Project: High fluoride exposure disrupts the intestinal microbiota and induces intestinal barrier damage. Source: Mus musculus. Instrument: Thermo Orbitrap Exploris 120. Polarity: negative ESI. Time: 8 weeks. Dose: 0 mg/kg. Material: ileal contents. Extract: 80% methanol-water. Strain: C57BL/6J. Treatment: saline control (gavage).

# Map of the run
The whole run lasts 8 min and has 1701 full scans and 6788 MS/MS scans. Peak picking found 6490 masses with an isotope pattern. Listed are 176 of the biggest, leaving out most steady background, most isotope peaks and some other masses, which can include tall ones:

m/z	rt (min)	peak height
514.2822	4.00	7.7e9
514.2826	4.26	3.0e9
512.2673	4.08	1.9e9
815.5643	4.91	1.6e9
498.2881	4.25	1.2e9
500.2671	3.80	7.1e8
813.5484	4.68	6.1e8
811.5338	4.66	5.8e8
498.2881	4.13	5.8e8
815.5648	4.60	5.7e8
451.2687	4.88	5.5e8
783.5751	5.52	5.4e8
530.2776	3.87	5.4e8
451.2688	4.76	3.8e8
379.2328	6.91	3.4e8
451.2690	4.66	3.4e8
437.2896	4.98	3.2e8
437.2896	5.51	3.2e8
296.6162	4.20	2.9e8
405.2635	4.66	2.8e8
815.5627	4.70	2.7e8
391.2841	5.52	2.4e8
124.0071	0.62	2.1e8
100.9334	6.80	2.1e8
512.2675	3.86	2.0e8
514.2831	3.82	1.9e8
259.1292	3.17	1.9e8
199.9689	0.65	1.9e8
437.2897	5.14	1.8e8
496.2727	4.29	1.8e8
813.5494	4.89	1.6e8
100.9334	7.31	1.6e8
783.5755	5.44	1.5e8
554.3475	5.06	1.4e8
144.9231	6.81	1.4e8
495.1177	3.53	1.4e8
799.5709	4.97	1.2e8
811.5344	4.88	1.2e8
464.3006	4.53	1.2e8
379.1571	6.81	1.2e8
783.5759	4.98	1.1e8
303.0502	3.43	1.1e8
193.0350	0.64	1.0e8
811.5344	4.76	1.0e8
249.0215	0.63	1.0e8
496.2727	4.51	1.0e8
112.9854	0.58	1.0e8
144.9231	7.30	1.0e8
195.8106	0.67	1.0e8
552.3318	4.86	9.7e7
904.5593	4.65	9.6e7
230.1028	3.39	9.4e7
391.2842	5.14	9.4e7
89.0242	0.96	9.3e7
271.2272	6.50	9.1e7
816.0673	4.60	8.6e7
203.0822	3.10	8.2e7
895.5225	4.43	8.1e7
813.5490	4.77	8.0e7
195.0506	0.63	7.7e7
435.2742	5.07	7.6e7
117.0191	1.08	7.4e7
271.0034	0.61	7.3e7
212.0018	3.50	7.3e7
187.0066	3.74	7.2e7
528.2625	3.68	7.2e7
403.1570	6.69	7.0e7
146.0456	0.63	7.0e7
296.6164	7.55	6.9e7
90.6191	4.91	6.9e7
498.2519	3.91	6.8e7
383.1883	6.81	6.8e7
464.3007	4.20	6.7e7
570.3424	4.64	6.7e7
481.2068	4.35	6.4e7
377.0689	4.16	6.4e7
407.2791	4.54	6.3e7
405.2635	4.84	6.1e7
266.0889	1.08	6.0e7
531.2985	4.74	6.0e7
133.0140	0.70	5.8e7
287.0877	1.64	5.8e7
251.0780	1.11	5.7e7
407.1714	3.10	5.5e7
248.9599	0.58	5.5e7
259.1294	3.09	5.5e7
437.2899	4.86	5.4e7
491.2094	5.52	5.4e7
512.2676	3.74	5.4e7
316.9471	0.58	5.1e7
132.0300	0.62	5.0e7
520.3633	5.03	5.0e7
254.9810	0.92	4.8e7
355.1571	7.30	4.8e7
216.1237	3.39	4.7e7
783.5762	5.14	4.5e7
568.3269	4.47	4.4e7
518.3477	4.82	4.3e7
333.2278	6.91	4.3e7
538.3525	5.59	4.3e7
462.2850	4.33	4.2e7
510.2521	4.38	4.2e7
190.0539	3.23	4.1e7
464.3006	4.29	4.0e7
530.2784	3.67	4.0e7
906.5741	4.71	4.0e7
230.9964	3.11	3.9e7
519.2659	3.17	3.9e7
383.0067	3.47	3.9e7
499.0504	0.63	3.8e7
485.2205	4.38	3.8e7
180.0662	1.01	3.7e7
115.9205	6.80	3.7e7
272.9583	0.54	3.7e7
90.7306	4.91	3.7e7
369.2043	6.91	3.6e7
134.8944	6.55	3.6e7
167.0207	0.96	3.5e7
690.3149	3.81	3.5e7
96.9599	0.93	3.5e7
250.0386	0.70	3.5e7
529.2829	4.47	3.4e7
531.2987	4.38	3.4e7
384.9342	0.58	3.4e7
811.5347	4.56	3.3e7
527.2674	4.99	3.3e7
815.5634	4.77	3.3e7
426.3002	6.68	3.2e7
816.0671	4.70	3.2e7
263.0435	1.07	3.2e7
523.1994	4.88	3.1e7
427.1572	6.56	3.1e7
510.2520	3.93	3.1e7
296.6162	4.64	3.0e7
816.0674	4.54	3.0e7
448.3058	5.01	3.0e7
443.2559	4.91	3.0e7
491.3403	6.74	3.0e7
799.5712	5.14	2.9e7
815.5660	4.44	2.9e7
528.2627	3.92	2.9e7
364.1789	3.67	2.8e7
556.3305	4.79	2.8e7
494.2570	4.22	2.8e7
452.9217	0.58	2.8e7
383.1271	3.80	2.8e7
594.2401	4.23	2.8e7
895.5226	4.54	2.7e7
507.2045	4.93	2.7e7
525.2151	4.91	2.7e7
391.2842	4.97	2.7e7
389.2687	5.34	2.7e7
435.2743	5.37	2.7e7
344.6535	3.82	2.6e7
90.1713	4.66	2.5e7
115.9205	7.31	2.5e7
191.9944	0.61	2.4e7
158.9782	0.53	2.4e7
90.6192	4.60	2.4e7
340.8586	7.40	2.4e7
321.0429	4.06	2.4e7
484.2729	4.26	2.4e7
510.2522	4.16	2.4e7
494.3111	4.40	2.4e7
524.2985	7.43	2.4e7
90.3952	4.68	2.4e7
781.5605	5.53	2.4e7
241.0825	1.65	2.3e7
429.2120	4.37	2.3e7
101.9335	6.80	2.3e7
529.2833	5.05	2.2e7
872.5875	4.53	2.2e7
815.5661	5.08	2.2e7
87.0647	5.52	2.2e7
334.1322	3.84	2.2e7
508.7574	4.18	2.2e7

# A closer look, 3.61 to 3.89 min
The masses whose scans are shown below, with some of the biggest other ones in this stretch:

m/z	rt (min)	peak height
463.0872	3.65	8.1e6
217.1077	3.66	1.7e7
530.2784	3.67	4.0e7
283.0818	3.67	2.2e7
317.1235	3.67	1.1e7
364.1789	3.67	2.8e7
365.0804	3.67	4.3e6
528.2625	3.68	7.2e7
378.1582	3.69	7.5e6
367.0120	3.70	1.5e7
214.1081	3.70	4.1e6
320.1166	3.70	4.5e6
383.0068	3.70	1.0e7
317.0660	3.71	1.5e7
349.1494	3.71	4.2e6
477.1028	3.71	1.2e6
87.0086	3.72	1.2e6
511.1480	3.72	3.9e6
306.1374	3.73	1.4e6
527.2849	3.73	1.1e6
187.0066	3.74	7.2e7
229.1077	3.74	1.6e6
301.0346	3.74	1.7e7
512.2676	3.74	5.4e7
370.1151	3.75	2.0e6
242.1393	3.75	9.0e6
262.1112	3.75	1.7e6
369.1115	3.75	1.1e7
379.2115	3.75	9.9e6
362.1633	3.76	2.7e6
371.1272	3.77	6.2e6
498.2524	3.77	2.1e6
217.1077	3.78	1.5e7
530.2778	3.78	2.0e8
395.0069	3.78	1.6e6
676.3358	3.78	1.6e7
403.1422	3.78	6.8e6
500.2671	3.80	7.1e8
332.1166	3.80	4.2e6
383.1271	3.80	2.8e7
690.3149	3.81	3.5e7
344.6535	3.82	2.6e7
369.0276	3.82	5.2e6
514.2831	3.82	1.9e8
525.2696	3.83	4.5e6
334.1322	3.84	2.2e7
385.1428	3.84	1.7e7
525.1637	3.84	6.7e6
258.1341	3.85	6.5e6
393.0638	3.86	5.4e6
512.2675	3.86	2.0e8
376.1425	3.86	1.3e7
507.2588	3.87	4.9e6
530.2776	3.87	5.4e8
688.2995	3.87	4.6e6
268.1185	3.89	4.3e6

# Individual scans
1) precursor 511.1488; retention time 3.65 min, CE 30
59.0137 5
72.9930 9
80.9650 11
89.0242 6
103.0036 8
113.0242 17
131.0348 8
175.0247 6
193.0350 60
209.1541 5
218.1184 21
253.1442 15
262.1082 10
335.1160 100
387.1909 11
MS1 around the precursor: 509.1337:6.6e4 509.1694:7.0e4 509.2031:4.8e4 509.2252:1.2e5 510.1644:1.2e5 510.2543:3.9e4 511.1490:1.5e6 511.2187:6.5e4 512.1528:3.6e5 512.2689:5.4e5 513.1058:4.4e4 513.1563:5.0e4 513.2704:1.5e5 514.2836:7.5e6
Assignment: Precursor loses C6H8O6 to 335.1160. No formula scored well. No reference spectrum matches.

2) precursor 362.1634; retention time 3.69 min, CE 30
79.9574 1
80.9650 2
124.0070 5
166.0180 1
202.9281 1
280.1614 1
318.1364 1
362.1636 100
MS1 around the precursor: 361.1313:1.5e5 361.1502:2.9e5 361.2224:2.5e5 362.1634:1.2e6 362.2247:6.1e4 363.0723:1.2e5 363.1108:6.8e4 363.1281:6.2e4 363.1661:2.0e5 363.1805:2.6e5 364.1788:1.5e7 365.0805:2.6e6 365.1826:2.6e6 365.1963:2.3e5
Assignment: Best ion formula, uncertain: C16H28NO6S-. Confidence 0.52.
Peaks:
80.9650: HO3S-
124.0070: C2H6NO3S-
166.0180: C4H8NO4S- (loss of C12H20O2)
362.1636: C16H28NO6S- (precursor)

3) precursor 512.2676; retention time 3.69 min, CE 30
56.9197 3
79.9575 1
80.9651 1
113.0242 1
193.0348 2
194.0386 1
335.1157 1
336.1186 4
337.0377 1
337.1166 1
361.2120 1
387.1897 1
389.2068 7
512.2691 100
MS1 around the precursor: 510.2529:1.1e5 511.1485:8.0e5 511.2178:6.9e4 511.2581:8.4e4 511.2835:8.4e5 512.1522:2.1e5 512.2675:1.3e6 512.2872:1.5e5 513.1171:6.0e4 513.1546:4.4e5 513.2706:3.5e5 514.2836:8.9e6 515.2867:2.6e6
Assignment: Best ion formula, uncertain: C26H42NO7S-. The call may need more than this one scan.

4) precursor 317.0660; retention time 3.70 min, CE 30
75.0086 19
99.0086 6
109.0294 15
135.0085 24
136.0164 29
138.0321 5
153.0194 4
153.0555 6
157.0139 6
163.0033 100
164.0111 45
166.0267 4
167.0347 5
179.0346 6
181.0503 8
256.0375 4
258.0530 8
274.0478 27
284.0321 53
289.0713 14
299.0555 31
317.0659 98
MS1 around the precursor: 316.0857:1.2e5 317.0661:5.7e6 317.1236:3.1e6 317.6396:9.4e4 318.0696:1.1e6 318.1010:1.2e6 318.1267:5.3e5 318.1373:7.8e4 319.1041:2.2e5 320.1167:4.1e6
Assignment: Ion formula C16H13O7-; adduct and structure open. Confidence 1.00.
Peaks:
75.0086: C2H3O3-
99.0086: C4H3O3-
109.0294: C6H5O2-
136.0164: C7H4O3-•
153.0194: C7H5O4- (loss of C9H8O3)
153.0555: C8H9O3- (loss of C8H4O4)
157.0139: C6H5O5- (loss of C10H8O2)
167.0347: C8H7O4- (loss of C8H6O3)
179.0346: C9H7O4- (loss of C7H6O3)
181.0503: C9H9O4- (loss of C7H4O3)
274.0478: C14H10O6-•
284.0321: C15H8O6-•
289.0713: C15H13O6- (loss of CO)
299.0555: C16H11O6- (loss of H2O)
317.0659: C16H13O7- (precursor)

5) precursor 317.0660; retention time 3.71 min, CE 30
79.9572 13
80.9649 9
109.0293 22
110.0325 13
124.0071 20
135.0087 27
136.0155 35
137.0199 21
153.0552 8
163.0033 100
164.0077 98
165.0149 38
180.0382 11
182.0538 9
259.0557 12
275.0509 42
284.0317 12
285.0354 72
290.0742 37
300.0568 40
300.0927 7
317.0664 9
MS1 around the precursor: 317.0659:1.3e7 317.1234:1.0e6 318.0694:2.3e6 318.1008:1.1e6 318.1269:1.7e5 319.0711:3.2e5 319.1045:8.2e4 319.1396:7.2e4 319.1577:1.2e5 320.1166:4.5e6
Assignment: Likely formula C16H14O7 ([M-H]-, ion C16H13O7-). Some main peaks are unassigned, so the spectrum may be mixed.

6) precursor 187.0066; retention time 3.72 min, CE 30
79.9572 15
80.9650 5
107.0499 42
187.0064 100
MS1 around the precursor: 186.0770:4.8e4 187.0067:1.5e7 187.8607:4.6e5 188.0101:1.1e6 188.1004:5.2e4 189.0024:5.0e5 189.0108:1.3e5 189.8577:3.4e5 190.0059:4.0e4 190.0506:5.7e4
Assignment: Ion formula C7H7O4S-; adduct and structure open. Confidence 1.00.
Peaks:
80.9650: HO3S- (loss of C7H6O)
107.0499: C7H7O- (loss of SO3)
187.0064: C7H7O4S- (precursor)

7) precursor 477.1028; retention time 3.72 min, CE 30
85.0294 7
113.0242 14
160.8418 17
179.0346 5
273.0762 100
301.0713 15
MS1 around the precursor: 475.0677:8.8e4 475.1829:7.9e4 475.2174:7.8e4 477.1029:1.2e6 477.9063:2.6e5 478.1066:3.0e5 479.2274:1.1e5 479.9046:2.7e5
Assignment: Likely formula C22H22O12 ([M-H]-, ion C22H21O12-). Confidence 0.99. Likely class: Flavonoids.
Peaks:
85.0294: C4H5O2-
113.0242: C5H5O3-
179.0346: C9H7O4-
273.0762: C15H13O5-
301.0713: C16H13O6- (loss of C6H8O6)

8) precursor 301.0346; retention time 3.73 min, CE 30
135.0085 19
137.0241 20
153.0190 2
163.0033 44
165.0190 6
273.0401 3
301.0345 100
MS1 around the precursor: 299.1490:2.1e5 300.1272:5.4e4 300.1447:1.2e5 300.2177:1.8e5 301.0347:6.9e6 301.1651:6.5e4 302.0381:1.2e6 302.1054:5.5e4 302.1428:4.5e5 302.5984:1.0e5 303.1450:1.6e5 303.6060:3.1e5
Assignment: Putatively Robinetin (C15H10O7, [M-H]-): O=c1c(O)c(-c2cc(O)c(O)c(O)c2)oc2cc(O)ccc12.
Peaks:
137.0241: C7H5O3- (loss of C8H4O4)
153.0190: C7H5O4- (loss of C8H4O3)
165.0190: C8H5O4- (loss of C7H4O3)
301.0345: C15H9O7- (precursor)

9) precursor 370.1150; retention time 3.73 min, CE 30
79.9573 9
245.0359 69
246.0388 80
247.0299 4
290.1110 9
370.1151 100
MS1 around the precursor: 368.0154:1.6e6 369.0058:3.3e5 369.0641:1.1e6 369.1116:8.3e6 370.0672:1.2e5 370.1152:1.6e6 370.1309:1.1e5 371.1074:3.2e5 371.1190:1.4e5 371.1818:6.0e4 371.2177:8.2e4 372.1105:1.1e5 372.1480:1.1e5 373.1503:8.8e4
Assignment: No formula scored well. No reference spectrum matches.

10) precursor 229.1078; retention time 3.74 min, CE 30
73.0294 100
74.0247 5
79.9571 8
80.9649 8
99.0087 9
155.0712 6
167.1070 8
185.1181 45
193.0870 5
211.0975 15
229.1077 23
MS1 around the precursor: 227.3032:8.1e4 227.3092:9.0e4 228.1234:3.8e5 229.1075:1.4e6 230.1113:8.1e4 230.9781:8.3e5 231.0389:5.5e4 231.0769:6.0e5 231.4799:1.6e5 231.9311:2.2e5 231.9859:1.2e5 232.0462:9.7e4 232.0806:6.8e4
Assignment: Likely formula C11H18O5 ([M-H]-, ion C11H17O5-). Confidence 0.99.
Peaks:
73.0294: C3H5O2- (loss of C8H12O3)
99.0087: C4H3O3- (loss of C7H14O2)
155.0712: C8H11O3- (loss of C3H6O2)
167.1070: C10H15O2- (loss of CH2O3)
185.1181: C10H17O3- (loss of CO2)
193.0870: C11H13O3- (loss of 2 H2O)
211.0975: C11H15O4- (loss of H2O)
229.1077: C11H17O5- (precursor)

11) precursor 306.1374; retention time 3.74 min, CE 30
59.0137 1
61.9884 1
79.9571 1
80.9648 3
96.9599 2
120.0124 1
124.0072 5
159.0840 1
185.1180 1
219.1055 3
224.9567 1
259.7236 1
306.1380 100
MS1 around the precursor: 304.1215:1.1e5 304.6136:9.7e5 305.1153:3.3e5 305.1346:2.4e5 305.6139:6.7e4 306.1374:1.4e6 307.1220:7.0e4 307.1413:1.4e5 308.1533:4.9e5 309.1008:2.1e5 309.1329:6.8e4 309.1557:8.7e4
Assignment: Ion formula C13H24NO5S-; adduct and structure open. Confidence 0.99.
Peaks:
59.0137: C2H3O2-
80.9648: HO3S-
96.9599: HO4S-
120.0124: C3H6NO2S- (loss of C10H18O3)
124.0072: C2H6NO3S- (loss of C11H18O2)
159.0840: C8H15OS- (loss of C5H9NO4)
185.1180: C10H17O3- (loss of C3H7NO2S)
219.1055: C10H19O3S- (loss of C3H5NO2)
306.1380: C13H24NO5S- (precursor)

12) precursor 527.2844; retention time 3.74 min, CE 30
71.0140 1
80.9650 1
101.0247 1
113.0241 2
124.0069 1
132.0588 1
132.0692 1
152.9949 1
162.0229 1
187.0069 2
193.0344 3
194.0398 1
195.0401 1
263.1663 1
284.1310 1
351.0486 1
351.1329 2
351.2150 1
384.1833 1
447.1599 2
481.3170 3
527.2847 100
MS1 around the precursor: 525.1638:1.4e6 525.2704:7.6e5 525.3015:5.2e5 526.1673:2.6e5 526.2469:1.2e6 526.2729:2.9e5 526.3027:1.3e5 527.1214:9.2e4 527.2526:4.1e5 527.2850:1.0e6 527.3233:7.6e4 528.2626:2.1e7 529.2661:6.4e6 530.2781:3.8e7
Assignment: No formula scored well. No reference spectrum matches.

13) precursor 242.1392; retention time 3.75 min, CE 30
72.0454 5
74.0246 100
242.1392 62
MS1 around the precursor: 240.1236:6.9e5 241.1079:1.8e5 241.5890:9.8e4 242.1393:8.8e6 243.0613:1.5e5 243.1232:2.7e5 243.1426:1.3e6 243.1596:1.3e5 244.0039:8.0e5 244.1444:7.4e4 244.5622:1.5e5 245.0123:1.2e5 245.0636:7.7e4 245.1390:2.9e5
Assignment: Likely formula C12H21NO4 ([M-H]-, ion C12H20NO4-). Confidence 0.98. Likely class: Carboxylic acids and derivatives.
Peaks:
72.0454: C3H6NO- (loss of C9H14O3)
74.0246: C2H4NO2- (loss of C10H16O2)
242.1392: C12H20NO4- (precursor)

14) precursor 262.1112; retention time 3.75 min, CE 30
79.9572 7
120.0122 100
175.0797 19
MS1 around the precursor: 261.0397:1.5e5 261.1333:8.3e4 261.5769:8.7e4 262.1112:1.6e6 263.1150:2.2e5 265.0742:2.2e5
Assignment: Ion formula C11H20NO4S-; adduct and structure open. May be an in-source fragment. Confidence 1.00.
Peaks:
120.0122: C3H6NO2S- (loss of C8H14O2)
175.0797: C8H15O2S- (loss of C3H5NO2)

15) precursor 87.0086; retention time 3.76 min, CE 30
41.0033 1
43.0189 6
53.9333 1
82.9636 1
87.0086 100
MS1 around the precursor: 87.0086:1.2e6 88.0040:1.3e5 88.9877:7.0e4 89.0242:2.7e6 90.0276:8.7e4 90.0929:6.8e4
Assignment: Ion formula C3H3O3-; adduct and structure open. Confidence 1.00.
Peaks:
41.0033: C2HO- (loss of CH2O2)
43.0189: C2H3O- (loss of CO2)
87.0086: C3H3O3- (precursor)

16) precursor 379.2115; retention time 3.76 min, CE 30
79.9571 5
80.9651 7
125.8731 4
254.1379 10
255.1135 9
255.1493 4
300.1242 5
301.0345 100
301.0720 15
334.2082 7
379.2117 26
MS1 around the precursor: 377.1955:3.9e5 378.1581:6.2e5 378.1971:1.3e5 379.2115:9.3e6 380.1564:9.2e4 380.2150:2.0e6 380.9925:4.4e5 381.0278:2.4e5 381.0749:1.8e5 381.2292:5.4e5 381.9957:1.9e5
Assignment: Best ion formula, uncertain: C21H31O6-. This scan alone may not settle the call. Some main peaks are unassigned, so the spectrum may be mixed.

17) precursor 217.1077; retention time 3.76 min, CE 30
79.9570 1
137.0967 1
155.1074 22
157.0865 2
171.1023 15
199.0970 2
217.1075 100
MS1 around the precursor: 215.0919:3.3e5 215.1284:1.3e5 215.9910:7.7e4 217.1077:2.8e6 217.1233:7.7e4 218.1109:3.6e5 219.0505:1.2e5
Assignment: Ion formula C10H17O5-; adduct and structure open. Confidence 1.00.
Peaks:
137.0967: C9H13O- (loss of CH4O4)
155.1074: C9H15O2- (loss of CH2O3)
157.0865: C8H13O3- (loss of C2H4O2)
171.1023: C9H15O3- (loss of CH2O2)
199.0970: C10H15O4- (loss of H2O)
217.1075: C10H17O5- (precursor)

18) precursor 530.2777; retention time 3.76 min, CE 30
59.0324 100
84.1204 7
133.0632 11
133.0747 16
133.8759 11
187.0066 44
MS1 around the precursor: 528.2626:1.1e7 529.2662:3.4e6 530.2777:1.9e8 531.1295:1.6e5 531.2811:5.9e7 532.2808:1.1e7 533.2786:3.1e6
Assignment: Best ion formula, uncertain: C26H44NO8S-. This scan alone may not settle the call. Some main peaks are unassigned, so the spectrum may be mixed.

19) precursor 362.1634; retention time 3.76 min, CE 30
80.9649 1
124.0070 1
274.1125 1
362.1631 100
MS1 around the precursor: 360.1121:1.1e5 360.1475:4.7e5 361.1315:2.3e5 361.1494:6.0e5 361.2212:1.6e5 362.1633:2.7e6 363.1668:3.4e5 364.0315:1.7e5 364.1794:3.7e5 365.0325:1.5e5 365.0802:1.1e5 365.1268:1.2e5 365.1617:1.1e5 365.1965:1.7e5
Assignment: Best ion formula, uncertain: C16H28NO6S-. Confidence 0.54.
Peaks:
80.9649: HO3S-
124.0070: C2H6NO3S-
362.1631: C16H28NO6S- (precursor)

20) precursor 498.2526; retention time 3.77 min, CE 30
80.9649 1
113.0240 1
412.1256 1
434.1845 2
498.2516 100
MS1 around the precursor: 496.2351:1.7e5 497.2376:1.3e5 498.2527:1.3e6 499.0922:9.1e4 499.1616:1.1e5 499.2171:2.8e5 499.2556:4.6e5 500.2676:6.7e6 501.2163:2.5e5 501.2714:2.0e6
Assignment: Best ion formula, uncertain: C25H40NO7S-. May be an in-source fragment.

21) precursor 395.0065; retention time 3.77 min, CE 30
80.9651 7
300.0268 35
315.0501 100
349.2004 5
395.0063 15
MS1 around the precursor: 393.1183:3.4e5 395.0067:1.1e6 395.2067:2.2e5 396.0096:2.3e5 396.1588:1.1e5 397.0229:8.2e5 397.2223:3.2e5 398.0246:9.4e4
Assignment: Likely formula C16H12O10S ([M-H]-, ion C16H11O10S-). Confidence 0.98. Likely class: Flavonoids.
Peaks:
80.9651: HO3S-
300.0268: C15H8O7-•
315.0501: C16H11O7- (loss of SO3)
395.0063: C16H11O10S- (precursor)
Ranked candidates for C16H12O10S [M-H]-:
Persicarin, COc1cc(-c2oc3cc(O)cc(O)c3c(=O)c2OS(=O)(=O)O)ccc1O: 0.18
COc1cc(-c2oc3cc(O)cc(OS(=O)(=O)O)c3c(=O)c2O)ccc1O: 0.07
Tamarixetin 3-O-sulfate, COc1ccc(-c2oc3cc(O)cc(O)c3c(=O)c2OS(=O)(=O)O)cc1O: 0.03
not listed: 0.72

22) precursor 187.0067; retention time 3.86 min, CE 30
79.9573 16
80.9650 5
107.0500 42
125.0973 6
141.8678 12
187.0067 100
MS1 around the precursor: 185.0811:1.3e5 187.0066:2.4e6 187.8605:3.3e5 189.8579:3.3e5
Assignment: Ion formula C7H7O4S-; adduct and structure open. Confidence 1.00. Likely class: Organic sulfuric acids and derivatives.
Peaks:
80.9650: HO3S- (loss of C7H6O)
107.0500: C7H7O- (loss of SO3)
187.0067: C7H7O4S- (precursor)

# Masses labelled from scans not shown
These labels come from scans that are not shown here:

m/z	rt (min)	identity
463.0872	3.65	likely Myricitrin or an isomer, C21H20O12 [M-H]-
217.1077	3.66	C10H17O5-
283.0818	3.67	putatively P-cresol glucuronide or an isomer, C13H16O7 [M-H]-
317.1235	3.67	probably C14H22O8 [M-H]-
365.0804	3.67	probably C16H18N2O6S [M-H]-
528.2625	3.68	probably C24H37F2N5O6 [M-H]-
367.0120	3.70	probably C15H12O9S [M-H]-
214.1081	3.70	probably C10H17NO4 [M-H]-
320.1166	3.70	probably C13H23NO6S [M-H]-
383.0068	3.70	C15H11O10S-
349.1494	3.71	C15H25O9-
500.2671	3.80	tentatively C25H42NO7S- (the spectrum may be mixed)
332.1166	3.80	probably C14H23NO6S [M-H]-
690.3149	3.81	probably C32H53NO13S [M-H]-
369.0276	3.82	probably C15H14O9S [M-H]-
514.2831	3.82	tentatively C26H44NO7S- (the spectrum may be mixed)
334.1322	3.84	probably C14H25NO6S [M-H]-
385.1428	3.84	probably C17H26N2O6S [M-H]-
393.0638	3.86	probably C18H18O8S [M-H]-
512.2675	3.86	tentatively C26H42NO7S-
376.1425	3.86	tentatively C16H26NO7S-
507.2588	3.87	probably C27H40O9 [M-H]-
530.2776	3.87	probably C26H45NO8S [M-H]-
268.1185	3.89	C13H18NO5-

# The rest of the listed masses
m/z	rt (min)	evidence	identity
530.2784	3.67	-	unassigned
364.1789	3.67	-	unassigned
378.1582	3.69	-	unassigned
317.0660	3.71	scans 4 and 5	probably C16H14O7 [M-H]- (the spectrum may be mixed)
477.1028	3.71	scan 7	probably C22H22O12 [M-H]-
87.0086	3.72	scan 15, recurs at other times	C3H3O3- (perhaps background, or a peak's tail)
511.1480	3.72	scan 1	unassigned
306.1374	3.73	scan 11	C13H24NO5S-
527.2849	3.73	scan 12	unassigned
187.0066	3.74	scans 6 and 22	C7H7O4S-
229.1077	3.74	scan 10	probably C11H18O5 [M-H]-
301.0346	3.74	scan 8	putatively Robinetin, C15H10O7 [M-H]-
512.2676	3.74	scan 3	tentatively C26H42NO7S-
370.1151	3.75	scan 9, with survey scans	probably an isotope peak of 369.1115
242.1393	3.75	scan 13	probably C12H21NO4 [M-H]-
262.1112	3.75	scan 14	C11H20NO4S-
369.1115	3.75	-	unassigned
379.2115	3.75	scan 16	tentatively C21H31O6- (the spectrum may be mixed)
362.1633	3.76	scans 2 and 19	tentatively C16H28NO6S-
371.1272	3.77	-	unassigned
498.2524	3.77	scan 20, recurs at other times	tentatively C25H40NO7S- (perhaps background, or a peak's tail)
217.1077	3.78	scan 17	C10H17O5-
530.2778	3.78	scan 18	tentatively C26H44NO8S- (the spectrum may be mixed)
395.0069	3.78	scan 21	probably C16H12O10S [M-H]-
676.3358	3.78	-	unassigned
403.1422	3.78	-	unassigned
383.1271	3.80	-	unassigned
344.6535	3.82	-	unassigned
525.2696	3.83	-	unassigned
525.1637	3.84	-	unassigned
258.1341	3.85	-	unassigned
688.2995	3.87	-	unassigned